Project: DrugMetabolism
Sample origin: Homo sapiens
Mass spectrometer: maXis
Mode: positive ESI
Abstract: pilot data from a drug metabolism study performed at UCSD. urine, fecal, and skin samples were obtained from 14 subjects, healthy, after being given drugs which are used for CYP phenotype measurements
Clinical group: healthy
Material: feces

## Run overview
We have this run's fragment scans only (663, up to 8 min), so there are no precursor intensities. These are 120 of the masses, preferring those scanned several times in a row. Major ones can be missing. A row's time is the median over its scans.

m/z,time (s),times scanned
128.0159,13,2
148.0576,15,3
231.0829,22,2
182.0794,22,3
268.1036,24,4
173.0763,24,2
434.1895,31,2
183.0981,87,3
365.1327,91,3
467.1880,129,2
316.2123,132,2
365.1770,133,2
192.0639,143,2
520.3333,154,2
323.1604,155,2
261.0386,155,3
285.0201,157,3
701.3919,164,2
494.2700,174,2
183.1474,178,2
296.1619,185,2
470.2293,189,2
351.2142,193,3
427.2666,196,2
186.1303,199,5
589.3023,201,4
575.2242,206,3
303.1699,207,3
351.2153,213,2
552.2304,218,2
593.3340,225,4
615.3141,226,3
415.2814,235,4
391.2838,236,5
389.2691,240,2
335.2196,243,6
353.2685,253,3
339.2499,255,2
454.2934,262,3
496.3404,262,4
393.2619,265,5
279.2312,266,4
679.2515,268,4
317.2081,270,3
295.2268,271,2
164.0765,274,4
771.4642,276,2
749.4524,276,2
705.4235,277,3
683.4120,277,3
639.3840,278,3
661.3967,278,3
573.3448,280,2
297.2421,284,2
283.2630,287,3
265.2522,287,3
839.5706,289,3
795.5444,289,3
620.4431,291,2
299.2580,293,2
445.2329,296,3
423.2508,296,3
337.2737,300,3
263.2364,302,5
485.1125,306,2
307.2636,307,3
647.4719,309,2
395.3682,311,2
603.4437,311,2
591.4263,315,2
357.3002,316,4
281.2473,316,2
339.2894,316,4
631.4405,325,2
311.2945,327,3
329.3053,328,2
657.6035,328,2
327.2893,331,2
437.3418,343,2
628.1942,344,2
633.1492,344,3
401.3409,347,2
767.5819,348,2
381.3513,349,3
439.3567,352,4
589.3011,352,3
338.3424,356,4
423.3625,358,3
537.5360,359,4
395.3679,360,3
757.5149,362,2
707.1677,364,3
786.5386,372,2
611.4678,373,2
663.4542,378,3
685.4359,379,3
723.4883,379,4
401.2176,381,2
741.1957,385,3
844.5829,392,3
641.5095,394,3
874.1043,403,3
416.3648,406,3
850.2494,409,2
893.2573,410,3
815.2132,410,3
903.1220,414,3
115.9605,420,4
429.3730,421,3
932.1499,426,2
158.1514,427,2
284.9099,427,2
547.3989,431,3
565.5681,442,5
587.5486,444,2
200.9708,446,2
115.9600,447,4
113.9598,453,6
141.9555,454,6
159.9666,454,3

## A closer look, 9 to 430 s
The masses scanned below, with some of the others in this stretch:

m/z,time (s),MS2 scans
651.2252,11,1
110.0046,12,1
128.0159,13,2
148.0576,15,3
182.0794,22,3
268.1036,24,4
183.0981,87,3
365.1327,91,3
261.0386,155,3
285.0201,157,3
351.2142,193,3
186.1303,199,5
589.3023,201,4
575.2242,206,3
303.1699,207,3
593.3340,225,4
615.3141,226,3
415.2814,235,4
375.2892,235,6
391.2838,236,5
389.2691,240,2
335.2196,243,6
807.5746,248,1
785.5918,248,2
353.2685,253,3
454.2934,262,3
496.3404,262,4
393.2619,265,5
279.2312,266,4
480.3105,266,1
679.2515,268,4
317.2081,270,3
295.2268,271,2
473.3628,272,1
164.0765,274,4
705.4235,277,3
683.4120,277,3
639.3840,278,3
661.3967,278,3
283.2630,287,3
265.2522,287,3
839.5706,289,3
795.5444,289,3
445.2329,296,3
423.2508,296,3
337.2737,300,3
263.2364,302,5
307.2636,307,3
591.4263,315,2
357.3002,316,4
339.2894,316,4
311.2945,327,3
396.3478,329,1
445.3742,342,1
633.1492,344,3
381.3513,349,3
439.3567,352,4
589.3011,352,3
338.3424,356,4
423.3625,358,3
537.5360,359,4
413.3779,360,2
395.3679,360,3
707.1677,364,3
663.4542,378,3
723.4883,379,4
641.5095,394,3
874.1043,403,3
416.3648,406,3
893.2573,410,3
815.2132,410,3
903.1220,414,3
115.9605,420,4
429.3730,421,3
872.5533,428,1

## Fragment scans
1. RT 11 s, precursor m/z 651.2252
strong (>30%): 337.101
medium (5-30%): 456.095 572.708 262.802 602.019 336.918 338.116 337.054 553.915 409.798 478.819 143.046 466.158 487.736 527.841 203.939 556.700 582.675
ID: Ion formula probably C36H36NaO10+. This scan alone may not settle the call. (p = 0.86).
Assigned peaks: 143.046 C8H8NaO+

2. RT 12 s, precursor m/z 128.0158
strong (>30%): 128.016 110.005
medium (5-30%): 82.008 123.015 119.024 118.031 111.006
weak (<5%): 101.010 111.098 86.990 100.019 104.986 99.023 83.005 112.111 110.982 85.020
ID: Ion C5H6NOS+, likely [M+H]+ of C5H5NOS; structure open. This scan alone may not settle the call. (p = 0.91).
Assigned peaks: 86.990 C3H3OS+; 110.005 C5H4NS+; 128.016 precursor

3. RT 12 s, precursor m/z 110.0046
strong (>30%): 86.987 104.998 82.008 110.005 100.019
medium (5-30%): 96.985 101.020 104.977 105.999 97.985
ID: Elutes with scan 2, and the two masses fit one molecule, C5H5NOS, as [M+H]+ there and [M+H-H2O]+ here. So this ion is probably C5H4NS+.

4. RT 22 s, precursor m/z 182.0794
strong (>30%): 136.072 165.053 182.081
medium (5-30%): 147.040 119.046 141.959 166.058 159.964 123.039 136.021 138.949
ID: Putatively Tyrosine (C9H11NO3, [M+H]+): NC(Cc1ccc(O)cc1)C(=O)O. Belongs to Carboxylic acids and derivatives.
Assigned peaks: 165.053 C9H9O3+; 182.081 precursor

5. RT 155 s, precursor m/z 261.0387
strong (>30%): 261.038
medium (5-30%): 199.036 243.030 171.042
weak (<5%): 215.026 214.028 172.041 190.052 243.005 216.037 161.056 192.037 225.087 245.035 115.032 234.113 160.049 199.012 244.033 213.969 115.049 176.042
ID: Ion formula probably C13H9O6+. (p = 0.56).
Assigned peaks: 171.042 C11H7O2+; 199.036 C12H7O3+; 243.030 C13H7O5+; 261.038 precursor

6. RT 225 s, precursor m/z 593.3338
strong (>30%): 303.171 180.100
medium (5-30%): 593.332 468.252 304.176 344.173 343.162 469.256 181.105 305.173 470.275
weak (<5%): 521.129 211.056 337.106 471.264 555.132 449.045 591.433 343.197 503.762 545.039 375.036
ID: Ion C33H45N4O6+, likely [M+H]+ of C33H44N4O6; structure open. (p = 0.94). Likely class: Tetrapyrroles and derivatives.
Structure candidates for C33H44N4O6 [M+H]+, most likely first: Urobilinogen, CCC1=C(C)C(Cc2[nH]c(Cc3[nH]c(CC4NC(=O)C(C)=C4CC)c(C)c3CCC(=O)O)c(CCC(=O)O)c2C)NC1=O, p=0.47; CCC1=C(C)C(Cc2[nH]c(Cc3[nH]c(CC4NC(=O)C(CC)=C4C)c(C)c3CCC(=O)O)c(CCC(=O)O)c2C)NC1=O, p=0.14; not listed, p=0.39
Assigned peaks: 180.100 C10H14NO2+; 344.173 C22H22N3O+; 593.332 precursor

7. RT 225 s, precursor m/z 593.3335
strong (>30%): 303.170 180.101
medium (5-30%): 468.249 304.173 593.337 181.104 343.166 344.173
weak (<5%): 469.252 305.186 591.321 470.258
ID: Ion C33H45N4O6+, likely [M+H]+ of C33H44N4O6; structure open. (p = 0.98). Likely class: Tetrapyrroles and derivatives.
Structure candidates for C33H44N4O6 [M+H]+, most likely first: Urobilinogen, CCC1=C(C)C(Cc2[nH]c(Cc3[nH]c(CC4NC(=O)C(C)=C4CC)c(C)c3CCC(=O)O)c(CCC(=O)O)c2C)NC1=O, p=0.47; CCC1=C(C)C(Cc2[nH]c(Cc3[nH]c(CC4NC(=O)C(CC)=C4C)c(C)c3CCC(=O)O)c(CCC(=O)O)c2C)NC1=O, p=0.14; not listed, p=0.39
Assigned peaks: 180.101 C10H14NO2+; 344.173 C22H22N3O+; 593.337 precursor

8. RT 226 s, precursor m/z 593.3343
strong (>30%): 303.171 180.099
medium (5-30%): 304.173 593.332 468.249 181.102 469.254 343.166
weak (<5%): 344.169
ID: Ion C33H45N4O6+, likely [M+H]+ of C33H44N4O6; structure open. (p = 0.98). Likely class: Tetrapyrroles and derivatives.
Structure candidates for C33H44N4O6 [M+H]+, most likely first: Urobilinogen, CCC1=C(C)C(Cc2[nH]c(Cc3[nH]c(CC4NC(=O)C(C)=C4CC)c(C)c3CCC(=O)O)c(CCC(=O)O)c2C)NC1=O, p=0.47; CCC1=C(C)C(Cc2[nH]c(Cc3[nH]c(CC4NC(=O)C(CC)=C4C)c(C)c3CCC(=O)O)c(CCC(=O)O)c2C)NC1=O, p=0.14; not listed, p=0.39

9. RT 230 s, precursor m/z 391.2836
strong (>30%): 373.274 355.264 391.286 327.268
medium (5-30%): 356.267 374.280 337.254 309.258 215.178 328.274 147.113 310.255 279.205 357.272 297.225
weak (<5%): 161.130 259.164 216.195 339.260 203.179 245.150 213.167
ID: Level 3: C24H38O4 | [M+H]+ | 12-Ketolithocholic acid or isomer | C1(C(C)CCC(=O)O)CCC2C3CCC4CC(O)CCC4(C)C3CC(=O)C12C The spectrum does not separate it from 3a,7k-chenodeoxy-cholic-acid (CC(CCC(=O)O)C1CCC2C3C(=O)CC4CC(O)CCC4(C)C3CCC12C).
Assigned peaks: 161.130 C12H17+; 215.178 C16H23+; 309.258 C23H33+; 327.268 C23H35O+; 337.254 C24H33O+; 355.264 C24H35O2+; 373.274 C24H37O3+; 391.286 precursor

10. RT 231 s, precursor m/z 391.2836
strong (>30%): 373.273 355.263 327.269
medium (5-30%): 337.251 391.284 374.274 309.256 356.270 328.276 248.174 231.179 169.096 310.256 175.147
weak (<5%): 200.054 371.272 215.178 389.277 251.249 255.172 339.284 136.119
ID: Ion C24H39O4+, likely [M+H]+ of C24H38O4; structure open. (p = 0.82).
Assigned peaks: 175.147 C13H19+; 215.178 C16H23+; 309.256 C23H33+; 327.269 C23H35O+; 337.251 C24H33O+; 355.263 C24H35O2+; 373.273 C24H37O3+

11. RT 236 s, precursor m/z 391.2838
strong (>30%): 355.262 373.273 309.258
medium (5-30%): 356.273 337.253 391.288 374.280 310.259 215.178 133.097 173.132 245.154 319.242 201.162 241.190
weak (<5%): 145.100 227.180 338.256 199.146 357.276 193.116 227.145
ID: C24H38O4, seen as [M+H]+. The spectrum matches 12-Ketolithocholic acid, CC(CCC(=O)O)C1CCC2C3CCC4CC(O)CCC4(C)C3CC(=O)C12C (MSI level 2).
Assigned peaks: 145.100 C11H13+; 199.146 C15H19+; 201.162 C15H21+; 215.178 C16H23+; 227.180 C17H23+; 245.154 C16H21O2+; 309.258 C23H33+; 319.242 C24H31+; 337.253 C24H33O+; 355.262 C24H35O2+; 373.273 C24H37O3+

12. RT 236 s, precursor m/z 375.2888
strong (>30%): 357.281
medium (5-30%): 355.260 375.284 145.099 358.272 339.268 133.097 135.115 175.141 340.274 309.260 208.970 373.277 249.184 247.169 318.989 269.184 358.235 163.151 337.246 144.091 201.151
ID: The ion is C24H39O3+. (p = 0.97). Likely class: Steroids and steroid derivatives.
Assigned peaks: 135.115 C10H15+; 145.099 C11H13+; 247.169 C16H23O2+; 249.184 C16H25O2+; 339.268 C24H35O+; 357.281 C24H37O2+

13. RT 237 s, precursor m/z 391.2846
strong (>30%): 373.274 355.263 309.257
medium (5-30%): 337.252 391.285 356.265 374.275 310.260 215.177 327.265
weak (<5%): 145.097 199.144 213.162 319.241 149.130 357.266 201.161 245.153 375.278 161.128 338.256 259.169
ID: C24H38O4, seen as [M+H]+. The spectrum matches 12-Ketolithocholic acid, CC(CCC(=O)O)C1CCC2C3CCC4CC(O)CCC4(C)C3CC(=O)C12C (MSI level 2). Compound class: Lipids and lipid-like molecules > Steroids and steroid derivatives.
Assigned peaks: 201.161 C15H21+; 213.162 C16H21+; 215.177 C16H23+; 245.153 C16H21O2+; 259.169 C17H23O2+; 309.257 C23H33+; 319.241 C24H31+; 327.265 C23H35O+; 337.252 C24H33O+; 355.263 C24H35O2+; 373.274 C24H37O3+; 391.285 precursor

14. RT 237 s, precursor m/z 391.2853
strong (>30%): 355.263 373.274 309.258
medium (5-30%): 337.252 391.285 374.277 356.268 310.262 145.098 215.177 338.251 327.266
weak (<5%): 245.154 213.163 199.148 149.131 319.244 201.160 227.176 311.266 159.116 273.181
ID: [M+H]+ of 12-Ketolithocholic acid (C24H38O4); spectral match. CC(CCC(=O)O)C1CCC2C3CCC4CC(O)CCC4(C)C3CC(=O)C12C.
Assigned peaks: 149.131 C11H17+; 199.148 C15H19+; 213.163 C16H21+; 215.177 C16H23+; 227.176 C17H23+; 245.154 C16H21O2+; 309.258 C23H33+; 319.244 C24H31+; 327.266 C23H35O+; 337.252 C24H33O+; 355.263 C24H35O2+; 373.274 C24H37O3+; 391.285 precursor

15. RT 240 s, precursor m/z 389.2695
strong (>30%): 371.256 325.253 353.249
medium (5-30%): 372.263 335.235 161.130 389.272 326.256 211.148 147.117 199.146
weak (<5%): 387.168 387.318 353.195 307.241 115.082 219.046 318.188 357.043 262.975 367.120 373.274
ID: The ion is C24H37O4+. (p = 1.00). Likely class: Steroids and steroid derivatives.
Assigned peaks: 147.117 C11H15+; 199.146 C15H19+; 211.148 C16H19+; 307.241 C23H31+; 325.253 C23H33O+; 335.235 C24H31O+; 353.249 C24H33O2+; 371.256 C24H35O3+; 389.272 precursor

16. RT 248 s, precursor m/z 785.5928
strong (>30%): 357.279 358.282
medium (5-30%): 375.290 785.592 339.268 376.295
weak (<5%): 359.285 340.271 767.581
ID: The ion is C48H81O8+. (p = 1.00). Likely class: Steroids and steroid derivatives.
Assigned peaks: 339.268 C24H35O+; 357.279 C24H37O2+; 375.290 C24H39O3+; 785.592 precursor

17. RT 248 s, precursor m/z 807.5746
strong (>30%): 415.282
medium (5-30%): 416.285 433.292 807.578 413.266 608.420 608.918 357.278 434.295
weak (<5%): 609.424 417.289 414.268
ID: The ion is C48H80NaO8+. (p = 1.00)

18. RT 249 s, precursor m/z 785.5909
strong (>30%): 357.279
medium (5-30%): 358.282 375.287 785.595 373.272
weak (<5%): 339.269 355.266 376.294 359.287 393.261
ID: The ion is C48H81O8+. (p = 0.99).
Assigned peaks: 339.269 C24H35O+; 357.279 C24H37O2+; 373.272 C24H37O3+; 375.287 C24H39O3+

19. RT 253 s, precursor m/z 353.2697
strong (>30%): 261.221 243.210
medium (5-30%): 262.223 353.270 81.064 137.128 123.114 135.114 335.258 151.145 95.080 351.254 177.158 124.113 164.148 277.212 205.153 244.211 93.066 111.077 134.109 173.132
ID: The ion is C21H37O4+. (p = 0.99).
Assigned peaks: 173.132 C13H17+; 243.210 C18H27+; 261.221 C18H29O+; 277.212 C18H29O2+; 335.258 C21H35O3+; 353.270 precursor

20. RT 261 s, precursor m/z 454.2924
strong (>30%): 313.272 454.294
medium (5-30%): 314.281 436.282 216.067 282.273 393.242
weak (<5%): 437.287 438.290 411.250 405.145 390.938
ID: Level 3: LPE 16:0 | C21H44NO7P | [M+H]+. Branching and the place of the chain on the backbone are not determined.
Assigned peaks: 313.272 C19H37O3+; 393.242 C19H38O6P+; 436.282 C21H43NO6P+; 454.294 precursor

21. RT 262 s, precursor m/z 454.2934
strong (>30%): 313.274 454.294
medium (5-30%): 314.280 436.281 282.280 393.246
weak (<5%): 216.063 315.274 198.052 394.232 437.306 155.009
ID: Level 3: LPE 16:0 | C21H44NO7P | [M+H]+.
Assigned peaks: 282.280 C18H36NO+; 313.274 C19H37O3+; 436.281 C21H43NO6P+; 454.294 precursor

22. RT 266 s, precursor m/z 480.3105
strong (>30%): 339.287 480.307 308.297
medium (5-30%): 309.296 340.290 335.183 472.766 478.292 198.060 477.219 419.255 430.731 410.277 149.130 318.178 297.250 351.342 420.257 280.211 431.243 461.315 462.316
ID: Level 3: LPE 18:1 | C23H46NO7P | [M+H]+. Double-bond position and branching are not determined.
Assigned peaks: 318.178 C15H29NO4P+; 339.287 C21H39O3+; 419.255 C21H40O6P+; 480.307 precursor

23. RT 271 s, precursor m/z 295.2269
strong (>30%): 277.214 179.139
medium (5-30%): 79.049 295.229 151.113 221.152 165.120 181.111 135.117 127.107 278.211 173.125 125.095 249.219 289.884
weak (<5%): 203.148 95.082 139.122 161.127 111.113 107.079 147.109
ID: Ion C18H31O3+, likely [M+H]+ of C18H30O3; structure open. (p = 0.97).
Assigned peaks: 125.095 C8H13O+; 135.117 C10H15+; 221.152 C14H21O2+; 249.219 C17H29O+; 277.214 C18H29O2+

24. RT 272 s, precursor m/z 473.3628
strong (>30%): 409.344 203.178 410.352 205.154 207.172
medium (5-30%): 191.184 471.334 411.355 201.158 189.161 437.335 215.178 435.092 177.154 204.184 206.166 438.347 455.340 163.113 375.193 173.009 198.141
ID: The ion is C30H49O4+. (p = 0.98). Likely class: Prenol lipids.
Structure candidates for C30H48O4 [M+H]+, most likely first: Echinocystic acid, CC1(C)CCC2(C(=O)O)C(O)CC3(C)C(=CCC4C5(C)CCC(O)C(C)(C)C5CCC43C)C2C1, p=0.10; Maslinic acid, CC1(C)CCC2(C(=O)O)CCC3(C)C(=CCC4C5(C)CC(O)C(O)C(C)(C)C5CCC43C)C2C1, p=0.06; Corosolic acid, CC1CCC2(C(=O)O)CCC3(C)C(=CCC4C5(C)CC(O)C(O)C(C)(C)C5CCC43C)C2C1C, p=0.05; not listed, p=0.79
Assigned peaks: 163.113 C11H15O+; 189.161 C14H21+; 203.178 C15H23+; 207.172 C14H23O+; 215.178 C16H23+; 409.344 C29H45O+

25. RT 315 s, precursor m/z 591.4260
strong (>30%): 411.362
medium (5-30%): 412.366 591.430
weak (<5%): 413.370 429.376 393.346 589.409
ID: Ion C35H59O7+, likely [M+H]+ of C35H58O7; structure open. (p = 0.94).
Structure candidates for C35H58O7 [M+H]+, most likely first: CCC(CCC(C)C1CCC2C3C(=O)C=C4CC(OC5OC(CO)C(O)C(O)C5O)CCC4(C)C3CCC12C)C(C)C, p=0.47; not listed, p=0.53
Assigned peaks: 411.362 C29H47O+

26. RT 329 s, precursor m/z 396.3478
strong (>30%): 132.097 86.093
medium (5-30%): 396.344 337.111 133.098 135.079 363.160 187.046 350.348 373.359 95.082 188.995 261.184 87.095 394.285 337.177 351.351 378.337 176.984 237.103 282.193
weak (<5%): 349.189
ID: Ion formula probably C24H46NO3+. Some main peaks are unassigned, so the spectrum may be mixed.

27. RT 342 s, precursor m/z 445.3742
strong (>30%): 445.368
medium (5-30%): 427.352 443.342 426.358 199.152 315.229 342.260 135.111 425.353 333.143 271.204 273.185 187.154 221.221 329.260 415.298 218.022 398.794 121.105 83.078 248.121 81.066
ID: Low-mass fragments fit 135.111 C5H15N2O2+. Formula: undetermined. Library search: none.

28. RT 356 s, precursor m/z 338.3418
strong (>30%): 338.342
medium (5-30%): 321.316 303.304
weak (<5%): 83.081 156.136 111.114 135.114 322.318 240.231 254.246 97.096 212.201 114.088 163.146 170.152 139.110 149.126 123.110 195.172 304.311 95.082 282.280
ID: Ion C22H44NO+, likely [M+H]+ of C22H43NO; structure open. (p = 0.94). Likely class: Fatty Acyls.
Assigned peaks: 139.110 C9H15O+; 156.136 C9H18NO+; 163.146 C12H19+; 170.152 C10H20NO+; 195.172 C13H23O+; 212.201 C13H26NO+; 240.231 C15H30NO+; 254.246 C16H32NO+; 282.280 C18H36NO+; 303.304 C22H39+; 321.316 C22H41O+; 338.342 precursor

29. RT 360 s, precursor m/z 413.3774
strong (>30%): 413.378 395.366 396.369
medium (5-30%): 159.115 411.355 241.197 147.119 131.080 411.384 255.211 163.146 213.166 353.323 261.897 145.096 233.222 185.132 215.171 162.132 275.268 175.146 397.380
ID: The ion is C29H49O+. (p = 0.97). Likely class: Steroids and steroid derivatives.
Assigned peaks: 159.115 C12H15+; 163.146 C12H19+; 175.146 C13H19+; 185.132 C14H17+; 255.211 C19H27+; 353.323 C26H41+; 395.366 C29H47+; 413.378 precursor

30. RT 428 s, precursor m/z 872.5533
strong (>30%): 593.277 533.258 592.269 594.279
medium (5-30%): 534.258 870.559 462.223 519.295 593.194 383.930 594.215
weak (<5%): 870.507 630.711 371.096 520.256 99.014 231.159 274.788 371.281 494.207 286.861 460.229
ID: Ion formula probably C48H84KNO8P+. This ion alone may not settle the call.

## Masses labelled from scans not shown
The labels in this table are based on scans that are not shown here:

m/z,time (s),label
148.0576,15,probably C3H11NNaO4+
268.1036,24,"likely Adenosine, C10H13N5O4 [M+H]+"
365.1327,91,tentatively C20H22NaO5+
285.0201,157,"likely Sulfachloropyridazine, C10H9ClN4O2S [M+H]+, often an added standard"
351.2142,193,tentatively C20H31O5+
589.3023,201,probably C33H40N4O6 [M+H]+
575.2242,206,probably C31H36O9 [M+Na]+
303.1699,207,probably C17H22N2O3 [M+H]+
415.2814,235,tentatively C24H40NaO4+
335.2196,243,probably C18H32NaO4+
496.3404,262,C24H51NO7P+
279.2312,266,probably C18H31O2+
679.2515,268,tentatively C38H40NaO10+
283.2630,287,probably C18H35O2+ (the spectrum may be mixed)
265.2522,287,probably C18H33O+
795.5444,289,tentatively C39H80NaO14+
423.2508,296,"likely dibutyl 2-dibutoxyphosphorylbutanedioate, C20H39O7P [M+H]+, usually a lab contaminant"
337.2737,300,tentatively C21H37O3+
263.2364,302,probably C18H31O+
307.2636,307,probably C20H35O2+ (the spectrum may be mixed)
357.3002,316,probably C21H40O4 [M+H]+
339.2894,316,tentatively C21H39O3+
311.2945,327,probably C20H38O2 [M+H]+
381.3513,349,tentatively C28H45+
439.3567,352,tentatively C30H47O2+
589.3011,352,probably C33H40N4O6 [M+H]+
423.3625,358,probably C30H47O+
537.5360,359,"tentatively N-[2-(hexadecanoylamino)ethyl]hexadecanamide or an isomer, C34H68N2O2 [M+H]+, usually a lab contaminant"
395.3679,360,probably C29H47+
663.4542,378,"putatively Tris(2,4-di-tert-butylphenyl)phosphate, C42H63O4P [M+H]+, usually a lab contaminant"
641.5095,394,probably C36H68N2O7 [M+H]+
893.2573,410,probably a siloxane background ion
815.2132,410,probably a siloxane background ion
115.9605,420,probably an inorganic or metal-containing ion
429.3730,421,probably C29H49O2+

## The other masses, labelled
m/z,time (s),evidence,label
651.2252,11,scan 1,tentatively C36H36NaO10+
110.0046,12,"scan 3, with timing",probably [M+H-H2O]+ of the molecule that gives 128.0159 (C5H5NOS)
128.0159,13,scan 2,probably C5H5NOS [M+H]+
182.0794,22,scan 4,"putatively Tyrosine, C9H11NO3 [M+H]+"
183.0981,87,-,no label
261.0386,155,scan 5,tentatively C13H9O6+
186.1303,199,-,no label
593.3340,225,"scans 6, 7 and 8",probably C33H44N4O6 [M+H]+
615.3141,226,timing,probably [M+Na]+ of the molecule that gives 593.3340 (C33H44N4O6)
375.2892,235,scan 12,C24H39O3+
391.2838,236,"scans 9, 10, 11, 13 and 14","putatively 12-Ketolithocholic acid, C24H38O4 [M+H]+"
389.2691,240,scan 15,C24H37O4+
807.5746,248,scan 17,C48H80NaO8+
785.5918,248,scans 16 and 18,C48H81O8+
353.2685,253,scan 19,C21H37O4+
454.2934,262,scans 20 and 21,"LPE 16:0, C21H44NO7P [M+H]+"
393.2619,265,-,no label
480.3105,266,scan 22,"LPE 18:1, C23H46NO7P [M+H]+"
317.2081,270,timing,probably [M+Na]+ of the molecule that gives 295.2268 (C18H30O3)
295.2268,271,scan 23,probably C18H30O3 [M+H]+
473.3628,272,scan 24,C30H49O4+
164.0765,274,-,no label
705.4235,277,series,"probably a PEG-type polymer or detergent, one of a series with steps of C2H4O"
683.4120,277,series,"probably a PEG-type polymer or detergent, one of a series with steps of C2H4O"
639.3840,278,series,"probably a PEG-type polymer or detergent, one of a series with steps of C2H4O"
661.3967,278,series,"probably a PEG-type polymer or detergent, one of a series with steps of C2H4O"
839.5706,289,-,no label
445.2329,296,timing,"probably [M+Na]+ of the molecule that gives 423.2508 (likely dibutyl 2-dibutoxyphosphorylbutanedioate), usually a lab contaminant"
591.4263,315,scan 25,probably C35H58O7 [M+H]+
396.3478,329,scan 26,tentatively C24H46NO3+ (the spectrum may be mixed)
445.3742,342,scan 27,no label
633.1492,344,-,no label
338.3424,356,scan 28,probably C22H43NO [M+H]+
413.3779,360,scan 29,C29H49O+
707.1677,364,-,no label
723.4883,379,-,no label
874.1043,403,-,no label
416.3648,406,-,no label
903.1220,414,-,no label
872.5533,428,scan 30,tentatively C48H84KNO8P+

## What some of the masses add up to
- At 13 s, 2 masses probably come from one molecule, C5H5NOS: 128.0159 [M+H]+ and 110.0046 [M+H-H2O]+.
- At 225 s, 2 masses probably come from one molecule, C33H44N4O6: 593.3340 [M+H]+ and 615.3141 [M+Na]+.
- At 271 s, 2 masses probably come from one molecule, C18H30O3: 295.2268 [M+H]+ and 317.2081 [M+Na]+.
- At 296 s, 2 masses probably come from one molecule, likely dibutyl 2-dibutoxyphosphorylbutanedioate (C20H39O7P), usually a lab contaminant: 423.2508 [M+H]+ and 445.2329 [M+Na]+.